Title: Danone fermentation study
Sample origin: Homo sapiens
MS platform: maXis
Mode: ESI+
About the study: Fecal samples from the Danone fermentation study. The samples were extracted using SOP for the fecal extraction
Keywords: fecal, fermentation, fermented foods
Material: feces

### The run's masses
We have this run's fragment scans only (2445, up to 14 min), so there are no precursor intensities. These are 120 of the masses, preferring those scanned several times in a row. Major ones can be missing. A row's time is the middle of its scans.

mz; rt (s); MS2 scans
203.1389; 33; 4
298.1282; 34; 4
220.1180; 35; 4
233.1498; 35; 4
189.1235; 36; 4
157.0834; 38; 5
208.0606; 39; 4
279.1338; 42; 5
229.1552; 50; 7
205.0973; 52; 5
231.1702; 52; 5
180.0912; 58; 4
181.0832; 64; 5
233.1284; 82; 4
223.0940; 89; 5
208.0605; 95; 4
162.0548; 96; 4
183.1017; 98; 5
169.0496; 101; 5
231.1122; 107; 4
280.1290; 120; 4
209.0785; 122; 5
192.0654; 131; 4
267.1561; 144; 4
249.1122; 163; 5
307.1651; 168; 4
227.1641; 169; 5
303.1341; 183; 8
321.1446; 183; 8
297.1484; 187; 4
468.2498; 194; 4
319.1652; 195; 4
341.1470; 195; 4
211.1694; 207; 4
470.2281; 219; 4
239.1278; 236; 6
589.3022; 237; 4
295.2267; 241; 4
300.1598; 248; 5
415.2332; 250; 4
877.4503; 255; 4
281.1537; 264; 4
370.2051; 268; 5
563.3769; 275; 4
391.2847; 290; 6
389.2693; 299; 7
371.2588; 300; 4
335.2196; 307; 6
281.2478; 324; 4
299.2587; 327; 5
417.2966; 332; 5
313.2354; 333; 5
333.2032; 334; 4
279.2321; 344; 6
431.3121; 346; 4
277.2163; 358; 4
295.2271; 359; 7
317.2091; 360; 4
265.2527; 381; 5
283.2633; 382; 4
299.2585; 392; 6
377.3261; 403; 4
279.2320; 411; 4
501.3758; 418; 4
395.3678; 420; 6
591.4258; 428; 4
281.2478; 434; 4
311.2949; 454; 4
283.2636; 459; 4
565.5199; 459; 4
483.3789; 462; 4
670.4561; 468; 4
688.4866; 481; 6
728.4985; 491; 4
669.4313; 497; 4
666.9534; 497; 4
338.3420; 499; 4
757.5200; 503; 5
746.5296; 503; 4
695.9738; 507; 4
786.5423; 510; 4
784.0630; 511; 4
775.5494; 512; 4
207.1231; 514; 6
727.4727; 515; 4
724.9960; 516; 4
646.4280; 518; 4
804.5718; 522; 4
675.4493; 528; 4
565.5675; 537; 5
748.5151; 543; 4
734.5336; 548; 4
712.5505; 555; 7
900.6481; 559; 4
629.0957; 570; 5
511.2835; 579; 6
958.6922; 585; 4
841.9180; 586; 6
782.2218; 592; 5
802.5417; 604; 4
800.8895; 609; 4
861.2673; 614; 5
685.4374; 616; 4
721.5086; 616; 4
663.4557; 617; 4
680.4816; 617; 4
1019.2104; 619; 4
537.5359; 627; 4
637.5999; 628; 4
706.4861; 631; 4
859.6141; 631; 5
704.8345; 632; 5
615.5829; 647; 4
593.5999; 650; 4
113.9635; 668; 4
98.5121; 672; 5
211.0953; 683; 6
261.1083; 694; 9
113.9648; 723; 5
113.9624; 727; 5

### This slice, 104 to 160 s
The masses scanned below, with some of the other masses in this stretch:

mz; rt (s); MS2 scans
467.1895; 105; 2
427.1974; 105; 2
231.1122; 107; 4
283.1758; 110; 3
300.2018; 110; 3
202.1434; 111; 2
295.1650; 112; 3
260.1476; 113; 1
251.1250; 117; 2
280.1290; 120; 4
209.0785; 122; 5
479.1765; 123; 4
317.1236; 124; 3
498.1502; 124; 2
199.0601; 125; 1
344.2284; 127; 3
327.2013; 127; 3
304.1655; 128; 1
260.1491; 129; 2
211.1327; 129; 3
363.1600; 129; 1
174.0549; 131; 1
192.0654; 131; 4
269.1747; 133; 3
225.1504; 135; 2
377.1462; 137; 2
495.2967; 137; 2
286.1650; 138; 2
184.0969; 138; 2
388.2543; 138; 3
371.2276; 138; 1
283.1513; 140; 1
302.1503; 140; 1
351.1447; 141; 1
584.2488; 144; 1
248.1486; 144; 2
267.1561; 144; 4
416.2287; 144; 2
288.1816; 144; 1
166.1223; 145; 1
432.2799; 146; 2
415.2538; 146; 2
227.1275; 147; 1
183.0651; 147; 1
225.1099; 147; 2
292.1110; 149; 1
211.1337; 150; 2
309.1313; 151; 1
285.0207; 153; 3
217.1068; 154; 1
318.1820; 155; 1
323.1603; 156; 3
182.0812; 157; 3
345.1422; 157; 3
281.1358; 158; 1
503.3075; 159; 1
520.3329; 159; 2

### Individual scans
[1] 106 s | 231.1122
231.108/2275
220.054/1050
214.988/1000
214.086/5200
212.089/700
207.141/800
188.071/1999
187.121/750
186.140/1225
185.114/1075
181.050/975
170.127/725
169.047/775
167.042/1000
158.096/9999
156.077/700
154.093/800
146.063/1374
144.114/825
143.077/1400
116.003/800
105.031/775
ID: Composition C13H15N2O2+; not identified further. (p = 0.98).
Peak formulas, by exact mass: 214.086 C13H12NO2+; 188.071 C11H10NO2+; 158.096 C11H12N+

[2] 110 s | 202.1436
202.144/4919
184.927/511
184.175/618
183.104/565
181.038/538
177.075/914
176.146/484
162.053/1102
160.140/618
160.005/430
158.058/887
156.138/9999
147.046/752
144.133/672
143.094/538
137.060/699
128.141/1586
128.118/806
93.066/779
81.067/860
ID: Composition C10H20NO3+; not identified further. (p = 0.92).
Peak formulas, by exact mass: 202.144 C10H20NO3+ precursor; 156.138 C9H18NO+

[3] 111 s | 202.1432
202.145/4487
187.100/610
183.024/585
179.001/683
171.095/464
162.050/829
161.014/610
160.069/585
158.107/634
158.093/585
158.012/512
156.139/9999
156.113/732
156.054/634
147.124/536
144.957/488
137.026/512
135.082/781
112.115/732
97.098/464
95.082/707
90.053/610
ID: Best ion formula, uncertain: C10H20NO3+. (p = 0.85).
Peak formulas, by exact mass: 202.145 C10H20NO3+ precursor; 156.139 C9H18NO+

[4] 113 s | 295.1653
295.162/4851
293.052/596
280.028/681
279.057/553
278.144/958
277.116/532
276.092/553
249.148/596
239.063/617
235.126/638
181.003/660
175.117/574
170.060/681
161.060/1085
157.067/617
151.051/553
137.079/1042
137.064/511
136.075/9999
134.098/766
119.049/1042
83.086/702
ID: C15H23N2O4+; most likely C15H22N2O4 as [M+H]+. No structure assigned. (p = 0.94). Class: Carboxylic acids and derivatives.
Peak formulas, by exact mass: 161.060 C10H9O2+; 151.051 C7H7N2O2+; 136.075 C8H10NO+; 119.049 C8H7O+; 83.086 C6H11+

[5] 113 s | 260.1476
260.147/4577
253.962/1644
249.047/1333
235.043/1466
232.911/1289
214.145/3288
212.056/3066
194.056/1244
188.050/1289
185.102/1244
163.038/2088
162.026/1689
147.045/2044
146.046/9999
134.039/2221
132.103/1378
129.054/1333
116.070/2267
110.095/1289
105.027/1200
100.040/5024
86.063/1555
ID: Composition C12H22NO5+; not identified further. A better scan would help confirm this.

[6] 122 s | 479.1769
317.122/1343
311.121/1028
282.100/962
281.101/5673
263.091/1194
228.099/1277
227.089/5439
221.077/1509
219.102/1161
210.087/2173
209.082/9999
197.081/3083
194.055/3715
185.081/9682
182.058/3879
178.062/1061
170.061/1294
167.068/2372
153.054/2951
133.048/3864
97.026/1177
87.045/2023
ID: Level 3: C20H30O13 | [M+H]+ | Kelampayoside A or isomer | COc1cc(OC2OC(COC3OCC(O)(CO)C3O)C(O)C(O)C2O)cc(OC)c1OC The isomer 2-[(3,4,5-trihydroxyoxan-2-yl)oxymethyl]-6-(3,4,5-trimethoxyphenoxy)oxane-3,4,5-triol (COc1cc(OC2OC(COC3OCC(O)C(O)C3O)C(O)C(O)C2O)cc(OC)c1OC) fits about as well. Belongs to Organic oxygen compounds / Organooxygen compounds.
Peak formulas, by exact mass: 281.101 C14H17O6+; 263.091 C14H15O5+; 228.099 C11H16O5+•; 219.102 C13H15O3+; 209.082 C11H13O4+; 197.081 C10H13O4+; 185.081 C9H13O4+; 182.058 C9H10O4+•; 178.062 C10H10O3+•; 153.054 C8H9O3+; 87.045 C4H7O2+

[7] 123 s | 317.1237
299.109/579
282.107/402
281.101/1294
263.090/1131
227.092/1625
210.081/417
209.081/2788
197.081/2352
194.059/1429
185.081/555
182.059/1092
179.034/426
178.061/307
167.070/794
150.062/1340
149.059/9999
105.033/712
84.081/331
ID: Composition C14H21O8+; not identified further. May be an in-source fragment. (p = 0.98).
Peak formulas, by exact mass: 281.101 C14H17O6+; 227.092 C11H15O5+; 209.081 C11H13O4+; 197.081 C10H13O4+; 185.081 C9H13O4+; 167.070 C9H11O3+; 149.059 C9H9O2+; 105.033 C7H5O+

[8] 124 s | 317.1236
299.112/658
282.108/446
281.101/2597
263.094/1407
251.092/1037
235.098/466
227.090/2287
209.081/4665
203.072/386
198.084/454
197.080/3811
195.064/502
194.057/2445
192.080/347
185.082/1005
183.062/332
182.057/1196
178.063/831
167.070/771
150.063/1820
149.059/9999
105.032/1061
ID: Composition C14H21O8+; not identified further. May be an in-source fragment. (p = 0.98).
Peak formulas, by exact mass: 299.112 C14H19O7+; 281.101 C14H17O6+; 251.092 C13H15O5+; 235.098 C13H15O4+; 209.081 C11H13O4+; 197.080 C10H13O4+; 194.057 C10H10O4+•; 182.057 C9H10O4+•; 167.070 C9H11O3+; 149.059 C9H9O2+

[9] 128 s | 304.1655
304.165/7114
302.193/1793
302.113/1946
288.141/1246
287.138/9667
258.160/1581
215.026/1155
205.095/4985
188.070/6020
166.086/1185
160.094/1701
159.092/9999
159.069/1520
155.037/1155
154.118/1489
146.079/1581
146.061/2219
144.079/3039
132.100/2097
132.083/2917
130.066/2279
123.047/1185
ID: C16H22N3O3+; most likely C16H21N3O3 as [M+H]+. No structure assigned. A better scan would help confirm this. (p = 0.76).
Candidates for C16H21N3O3 [M+H]+, with the chance of each: 15% tryptophylvaline, CC(C)C(NC(=O)C(N)Cc1c[nH]c2ccccc12)C(=O)O; 3% Val-trp, CC(C)C(N)C(=O)NC(Cc1c[nH]c2ccccc12)C(=O)O; 3% 2-(2-aminopentanoylamino)-3-(1H-indol-3-yl)propanoic acid, CCCC(N)C(=O)NC(Cc1c[nH]c2ccccc12)C(=O)O; 79% something else
Peak formulas, by exact mass: 304.165 C16H22N3O3+ precursor; 287.138 C16H19N2O3+; 258.160 C15H20N3O+; 188.070 C11H10NO2+; 166.086 C9H12NO2+; 159.092 C10H11N2+; 159.069 C10H9NO+•; 130.066 C9H8N+

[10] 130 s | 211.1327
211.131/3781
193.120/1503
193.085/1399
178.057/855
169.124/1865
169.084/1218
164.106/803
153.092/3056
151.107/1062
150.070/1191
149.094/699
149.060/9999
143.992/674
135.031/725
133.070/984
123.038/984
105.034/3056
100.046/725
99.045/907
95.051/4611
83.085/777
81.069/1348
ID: Composition C12H19O3+; not identified further. (p = 0.98).
Peak formulas, by exact mass: 211.131 C12H19O3+ precursor; 153.092 C9H13O2+; 149.060 C9H9O2+; 105.034 C7H5O+; 83.085 C6H11+

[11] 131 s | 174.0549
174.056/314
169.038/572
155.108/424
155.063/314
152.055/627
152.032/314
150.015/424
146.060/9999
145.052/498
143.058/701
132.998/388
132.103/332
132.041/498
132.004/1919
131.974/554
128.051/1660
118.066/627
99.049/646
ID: C10H8NO2+; most likely C10H7NO2 as [M+H]+. No structure assigned. (p = 0.95).
Candidates for C10H7NO2 [M+H]+, with the chance of each: 9% N-Phenylmaleimide, O=C1C=CC(=O)N1c1ccccc1; 4% 2-aminonaphthalene-1,4-dione, NC1=CC(=O)c2ccccc2C1=O; 87% something else
Peak formulas, by exact mass: 174.056 C10H8NO2+ precursor; 146.060 C9H8NO+

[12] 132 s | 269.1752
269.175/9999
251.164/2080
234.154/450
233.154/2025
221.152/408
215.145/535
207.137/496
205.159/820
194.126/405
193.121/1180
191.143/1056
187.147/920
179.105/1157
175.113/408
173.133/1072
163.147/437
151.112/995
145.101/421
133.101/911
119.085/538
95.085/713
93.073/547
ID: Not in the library, but it fragments like 14-Hydroxy-Parthenolide (C=C1C(=O)OC2C1CCC(CO)=CCCC1(C)OC21) offset by +4.0313 = +H4. Ion C15H25O4+, neutral C15H24O4. The scaffold is a hypothesis.
Peak formulas, by exact mass: 269.175 C15H25O4+ precursor; 251.164 C15H23O3+; 233.154 C15H21O2+; 205.159 C14H21O+; 193.121 C12H17O2+; 191.143 C13H19O+; 175.113 C12H15O+; 173.133 C13H17+; 151.112 C10H15O+; 145.101 C11H13+; 133.101 C10H13+; 119.085 C9H11+; 95.085 C7H11+

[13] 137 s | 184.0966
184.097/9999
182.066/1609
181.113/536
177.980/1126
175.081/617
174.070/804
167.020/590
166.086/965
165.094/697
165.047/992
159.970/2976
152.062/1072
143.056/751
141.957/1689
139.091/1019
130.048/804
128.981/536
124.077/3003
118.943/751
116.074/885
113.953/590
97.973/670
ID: C9H14NO3+; most likely C9H13NO3 as [M+H]+. No structure assigned.

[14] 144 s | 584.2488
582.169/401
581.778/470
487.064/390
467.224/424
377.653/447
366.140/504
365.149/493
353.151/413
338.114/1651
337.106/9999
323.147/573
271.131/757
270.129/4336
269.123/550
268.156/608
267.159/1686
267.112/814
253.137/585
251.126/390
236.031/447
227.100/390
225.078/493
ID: Tentative formulas, best first: C23H42N3O12S+, score 0.13. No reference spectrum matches.

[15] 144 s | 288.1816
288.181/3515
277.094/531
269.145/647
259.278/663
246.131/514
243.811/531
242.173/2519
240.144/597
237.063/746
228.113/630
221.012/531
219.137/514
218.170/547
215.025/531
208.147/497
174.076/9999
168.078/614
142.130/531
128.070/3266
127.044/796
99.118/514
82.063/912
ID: Best ion formula, uncertain: C14H26NO5+. A better scan would help confirm this. (p = 0.73).
Peak formulas, by exact mass: 288.181 C14H26NO5+ precursor; 174.076 C7H12NO4+; 128.070 C6H10NO2+; 99.118 C7H15+

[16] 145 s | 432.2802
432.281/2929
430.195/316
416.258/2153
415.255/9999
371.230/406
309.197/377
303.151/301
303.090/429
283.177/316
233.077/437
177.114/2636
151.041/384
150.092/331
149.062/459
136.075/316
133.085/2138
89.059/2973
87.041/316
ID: Composition C18H42NO10+; not identified further. This ion alone may not settle the call. (p = 0.94).
Peak formulas, by exact mass: 432.281 C18H42NO10+ precursor; 415.255 C18H39O10+; 177.114 C11H15NO+•; 133.085 C6H13O3+; 89.059 C4H9O2+

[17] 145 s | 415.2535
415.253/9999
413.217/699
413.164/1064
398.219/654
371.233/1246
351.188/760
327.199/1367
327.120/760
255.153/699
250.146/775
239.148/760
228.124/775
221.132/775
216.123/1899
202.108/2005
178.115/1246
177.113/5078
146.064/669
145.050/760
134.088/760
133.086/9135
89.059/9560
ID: [M+H]+ of C18H38O10, probably Nonaethylene glycol, OCCOCCOCCOCCOCCOCCOCCOCCOCCO. (p = 0.82).
Candidates for C18H38O10 [M+H]+, with the chance of each: 82% Nonaethylene glycol, OCCOCCOCCOCCOCCOCCOCCOCCOCCO; 3% OCCOCCOCCOCCOCCOCC(O)CCC(CO)(CO)CO; 15% something else
Peak formulas, by exact mass: 415.253 C18H39O10+ precursor; 239.148 C10H23O6+ (*OCCOCCOCCOCCOCCO); 221.132 C17H17+; 177.113 C8H17O4+ (*CCOCCOCCOCCO); 145.050 C6H9O4+; 133.086 C6H13O3+ (*CCOCCOCCO); 89.059 C4H9O2+ (*CCOCCO)

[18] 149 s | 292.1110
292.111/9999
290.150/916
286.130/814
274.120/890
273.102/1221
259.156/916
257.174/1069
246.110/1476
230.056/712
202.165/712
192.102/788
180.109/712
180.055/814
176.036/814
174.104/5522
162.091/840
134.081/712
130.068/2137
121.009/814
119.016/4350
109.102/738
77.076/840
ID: C14H18N3O2S+; most likely C14H17N3O2S as [M+H]+. No structure assigned.

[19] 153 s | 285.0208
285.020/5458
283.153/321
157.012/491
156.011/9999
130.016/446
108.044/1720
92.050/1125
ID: Best structure, with high confidence: Sulfachloropyridazine, Nc1ccc(S(=O)(=O)Nc2ccc(Cl)nn2)cc1 (C10H9ClN4O2S, [M+H]+). (p = 0.91). Class: Benzene and substituted derivatives.
Candidates for C10H9ClN4O2S [M+H]+, with the chance of each: 91% Sulfachloropyridazine, Nc1ccc(S(=O)(=O)Nc2ccc(Cl)nn2)cc1; 4% Sulfaclozine, Nc1ccc(S(=O)(=O)Nc2cncc(Cl)n2)cc1; 5% something else
Peak formulas, by exact mass: 285.020 C10H10ClN4O2S+ precursor; 156.011 C6H6NO2S+ (*S(=O)(=O)c1ccc(N)cc1); 130.016 C4H5ClN3+ (*Nc1ccc(Cl)nn1); 108.044 C6H6NO+; 92.050 C6H6N+ (*c1ccc(N)cc1)

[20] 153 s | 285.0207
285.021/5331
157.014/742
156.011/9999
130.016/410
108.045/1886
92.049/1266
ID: Best structure, with high confidence: Sulfachloropyridazine, Nc1ccc(S(=O)(=O)Nc2ccc(Cl)nn2)cc1 (C10H9ClN4O2S, [M+H]+). (p = 0.91). Class: Benzene and substituted derivatives.
Candidates for C10H9ClN4O2S [M+H]+, with the chance of each: 91% Sulfachloropyridazine, Nc1ccc(S(=O)(=O)Nc2ccc(Cl)nn2)cc1; 4% Sulfaclozine, Nc1ccc(S(=O)(=O)Nc2cncc(Cl)n2)cc1; 5% something else
Peak formulas, by exact mass: 285.021 C10H10ClN4O2S+ precursor; 156.011 C6H6NO2S+ (*S(=O)(=O)c1ccc(N)cc1); 130.016 C4H5ClN3+ (*Nc1ccc(Cl)nn1); 108.045 C6H6NO+; 92.049 C6H6N+ (*c1ccc(N)cc1)

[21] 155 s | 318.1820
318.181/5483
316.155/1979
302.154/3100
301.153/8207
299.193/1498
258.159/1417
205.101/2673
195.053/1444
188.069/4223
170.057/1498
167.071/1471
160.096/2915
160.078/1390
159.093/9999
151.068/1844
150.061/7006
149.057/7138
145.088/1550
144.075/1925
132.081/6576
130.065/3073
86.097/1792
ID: C17H24N3O3+; most likely C17H23N3O3 as [M+H]+. No structure assigned.

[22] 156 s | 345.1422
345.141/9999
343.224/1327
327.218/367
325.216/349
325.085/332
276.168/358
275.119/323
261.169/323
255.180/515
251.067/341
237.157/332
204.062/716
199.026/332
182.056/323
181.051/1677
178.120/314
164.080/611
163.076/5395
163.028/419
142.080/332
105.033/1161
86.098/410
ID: Composition C16H22N2NaO5+; not identified further. This ion alone may not settle the call. (p = 0.92).
Peak formulas, by exact mass: 345.141 C16H22N2NaO5+ precursor; 251.067 C11H11N2O5+; 181.051 C12H7NO+•; 178.120 C9H17NNaO+; 163.076 C10H11O2+; 105.033 C7H5O+

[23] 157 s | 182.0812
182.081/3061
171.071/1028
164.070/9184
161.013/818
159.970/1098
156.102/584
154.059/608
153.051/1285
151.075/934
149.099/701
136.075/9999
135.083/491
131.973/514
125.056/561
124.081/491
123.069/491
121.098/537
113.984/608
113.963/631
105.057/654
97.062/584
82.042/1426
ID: C9H12NO3+; most likely C9H11NO3 as [M+H]+. No structure assigned. (p = 0.96).
Peak formulas, by exact mass: 182.081 C9H12NO3+ precursor; 164.070 C9H10NO2+; 136.075 C8H10NO+

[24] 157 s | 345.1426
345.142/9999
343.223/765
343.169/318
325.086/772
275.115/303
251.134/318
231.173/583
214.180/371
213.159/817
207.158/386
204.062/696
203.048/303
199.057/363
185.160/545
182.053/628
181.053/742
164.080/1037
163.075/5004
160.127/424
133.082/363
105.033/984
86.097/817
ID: Composition C16H22N2NaO5+; not identified further. This ion alone may not settle the call. (p = 0.91).
Peak formulas, by exact mass: 345.142 C16H22N2NaO5+ precursor; 204.062 C9H11NNaO3+; 199.057 C7H12NaO5+; 181.053 C12H7NO+•; 163.075 C10H11O2+; 105.033 C7H5O+; 86.097 C5H12N+

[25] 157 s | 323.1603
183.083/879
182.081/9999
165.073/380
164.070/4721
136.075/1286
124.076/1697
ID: Best ion formula, uncertain: C16H23N2O5+. (p = 0.51).
Peak formulas, by exact mass: 182.081 C9H12NO3+; 164.070 C9H10NO2+; 136.075 C8H10NO+; 124.076 C7H10NO+

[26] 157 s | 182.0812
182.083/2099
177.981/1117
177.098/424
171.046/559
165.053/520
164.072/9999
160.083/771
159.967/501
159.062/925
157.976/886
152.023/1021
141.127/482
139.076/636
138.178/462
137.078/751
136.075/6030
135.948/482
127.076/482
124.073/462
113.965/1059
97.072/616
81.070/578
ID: C9H12NO3+; most likely C9H11NO3 as [M+H]+. No structure assigned. (p = 0.91).
Peak formulas, by exact mass: 182.083 C9H12NO3+ precursor; 164.072 C9H10NO2+; 136.075 C8H10NO+; 81.070 C6H9+

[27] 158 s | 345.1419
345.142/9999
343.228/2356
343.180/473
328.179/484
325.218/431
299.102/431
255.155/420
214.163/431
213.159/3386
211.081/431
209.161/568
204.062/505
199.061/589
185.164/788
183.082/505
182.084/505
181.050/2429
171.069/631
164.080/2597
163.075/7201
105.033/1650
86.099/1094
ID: Composition C16H22N2NaO5+; not identified further. This ion alone may not settle the call. (p = 0.91).
Peak formulas, by exact mass: 345.142 C16H22N2NaO5+ precursor; 299.102 C14H16N2NaO4+; 199.061 C9H11O5+; 181.050 C9H9O4+; 163.075 C10H11O2+; 105.033 C7H5O+

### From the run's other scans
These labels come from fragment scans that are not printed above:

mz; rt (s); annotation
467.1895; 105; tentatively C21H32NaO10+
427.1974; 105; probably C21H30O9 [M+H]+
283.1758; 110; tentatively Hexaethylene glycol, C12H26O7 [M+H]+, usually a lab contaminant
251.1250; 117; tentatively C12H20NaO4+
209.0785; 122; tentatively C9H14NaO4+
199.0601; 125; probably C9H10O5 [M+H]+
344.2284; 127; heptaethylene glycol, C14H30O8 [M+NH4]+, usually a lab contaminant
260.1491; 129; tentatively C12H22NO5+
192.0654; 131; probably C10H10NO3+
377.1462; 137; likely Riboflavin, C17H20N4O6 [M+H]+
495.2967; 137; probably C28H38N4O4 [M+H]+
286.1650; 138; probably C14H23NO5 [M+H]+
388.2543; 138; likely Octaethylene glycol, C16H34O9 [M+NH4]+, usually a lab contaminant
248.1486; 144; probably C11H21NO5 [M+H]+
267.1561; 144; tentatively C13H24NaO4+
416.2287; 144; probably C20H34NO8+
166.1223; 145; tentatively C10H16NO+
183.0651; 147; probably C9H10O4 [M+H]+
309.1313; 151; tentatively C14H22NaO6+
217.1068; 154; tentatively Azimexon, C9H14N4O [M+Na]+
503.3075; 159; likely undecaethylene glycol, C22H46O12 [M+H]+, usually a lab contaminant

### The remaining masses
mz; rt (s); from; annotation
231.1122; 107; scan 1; C13H15N2O2+
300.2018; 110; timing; probably [M+NH4]+ of the molecule that gives 283.1758 (tentatively Hexaethylene glycol), usually a lab contaminant
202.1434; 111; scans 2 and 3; C10H20NO3+
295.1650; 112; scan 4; probably C15H22N2O4 [M+H]+
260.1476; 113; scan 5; probably C12H22NO5+
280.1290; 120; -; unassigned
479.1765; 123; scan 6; tentatively Kelampayoside A or an isomer, C20H30O13 [M+H]+
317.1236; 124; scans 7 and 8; C14H21O8+
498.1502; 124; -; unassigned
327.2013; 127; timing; probably [M+H]+ of the molecule that gives 344.2284 (heptaethylene glycol), usually a lab contaminant
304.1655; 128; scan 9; probably C16H21N3O3 [M+H]+
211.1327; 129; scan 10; C12H19O3+
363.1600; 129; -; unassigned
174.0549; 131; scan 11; probably C10H7NO2 [M+H]+
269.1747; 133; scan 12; C15H25O4+
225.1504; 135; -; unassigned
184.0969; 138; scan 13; probably C9H13NO3 [M+H]+
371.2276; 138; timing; probably [M+H]+ of the molecule that gives 388.2543 (likely Octaethylene glycol), usually a lab contaminant
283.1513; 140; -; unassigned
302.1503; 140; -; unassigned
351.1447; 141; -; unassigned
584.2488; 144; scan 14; unassigned
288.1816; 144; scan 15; tentatively C14H26NO5+
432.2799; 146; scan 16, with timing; probably [M+NH4]+ of the molecule that gives 415.2538 (likely Nonaethylene glycol), usually a lab contaminant
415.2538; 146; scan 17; likely Nonaethylene glycol, C18H38O10 [M+H]+, usually a lab contaminant
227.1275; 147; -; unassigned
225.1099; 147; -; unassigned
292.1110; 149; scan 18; probably C14H17N3O2S [M+H]+
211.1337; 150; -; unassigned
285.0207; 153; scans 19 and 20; Sulfachloropyridazine, C10H9ClN4O2S [M+H]+, often an added standard
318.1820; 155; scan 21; probably C17H23N3O3 [M+H]+
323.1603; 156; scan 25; tentatively C16H23N2O5+
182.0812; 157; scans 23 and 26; probably C9H11NO3 [M+H]+
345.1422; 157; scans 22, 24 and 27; probably C16H22N2NaO5+
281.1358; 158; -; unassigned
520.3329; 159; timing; probably [M+NH4]+ of the molecule that gives 503.3075 (likely undecaethylene glycol), usually a lab contaminant

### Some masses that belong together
- At 110 s, 2 masses probably come from one molecule, tentatively Hexaethylene glycol (C12H26O7), usually a lab contaminant: 283.1758 [M+H]+ and 300.2018 [M+NH4]+.
- At 127 s, 2 masses probably come from one molecule, heptaethylene glycol (C14H30O8), usually a lab contaminant: 344.2284 [M+NH4]+ and 327.2013 [M+H]+.
- At 138 s, 2 masses probably come from one molecule, likely Octaethylene glycol (C16H34O9), usually a lab contaminant: 388.2543 [M+NH4]+ and 371.2276 [M+H]+.
- At 146 s, 2 masses probably come from one molecule, likely Nonaethylene glycol (C18H38O10), usually a lab contaminant: 415.2538 [M+H]+ and 432.2799 [M+NH4]+.
- At 159 s, 2 masses probably come from one molecule, likely undecaethylene glycol (C22H46O12), usually a lab contaminant: 503.3075 [M+H]+ and 520.3329 [M+NH4]+.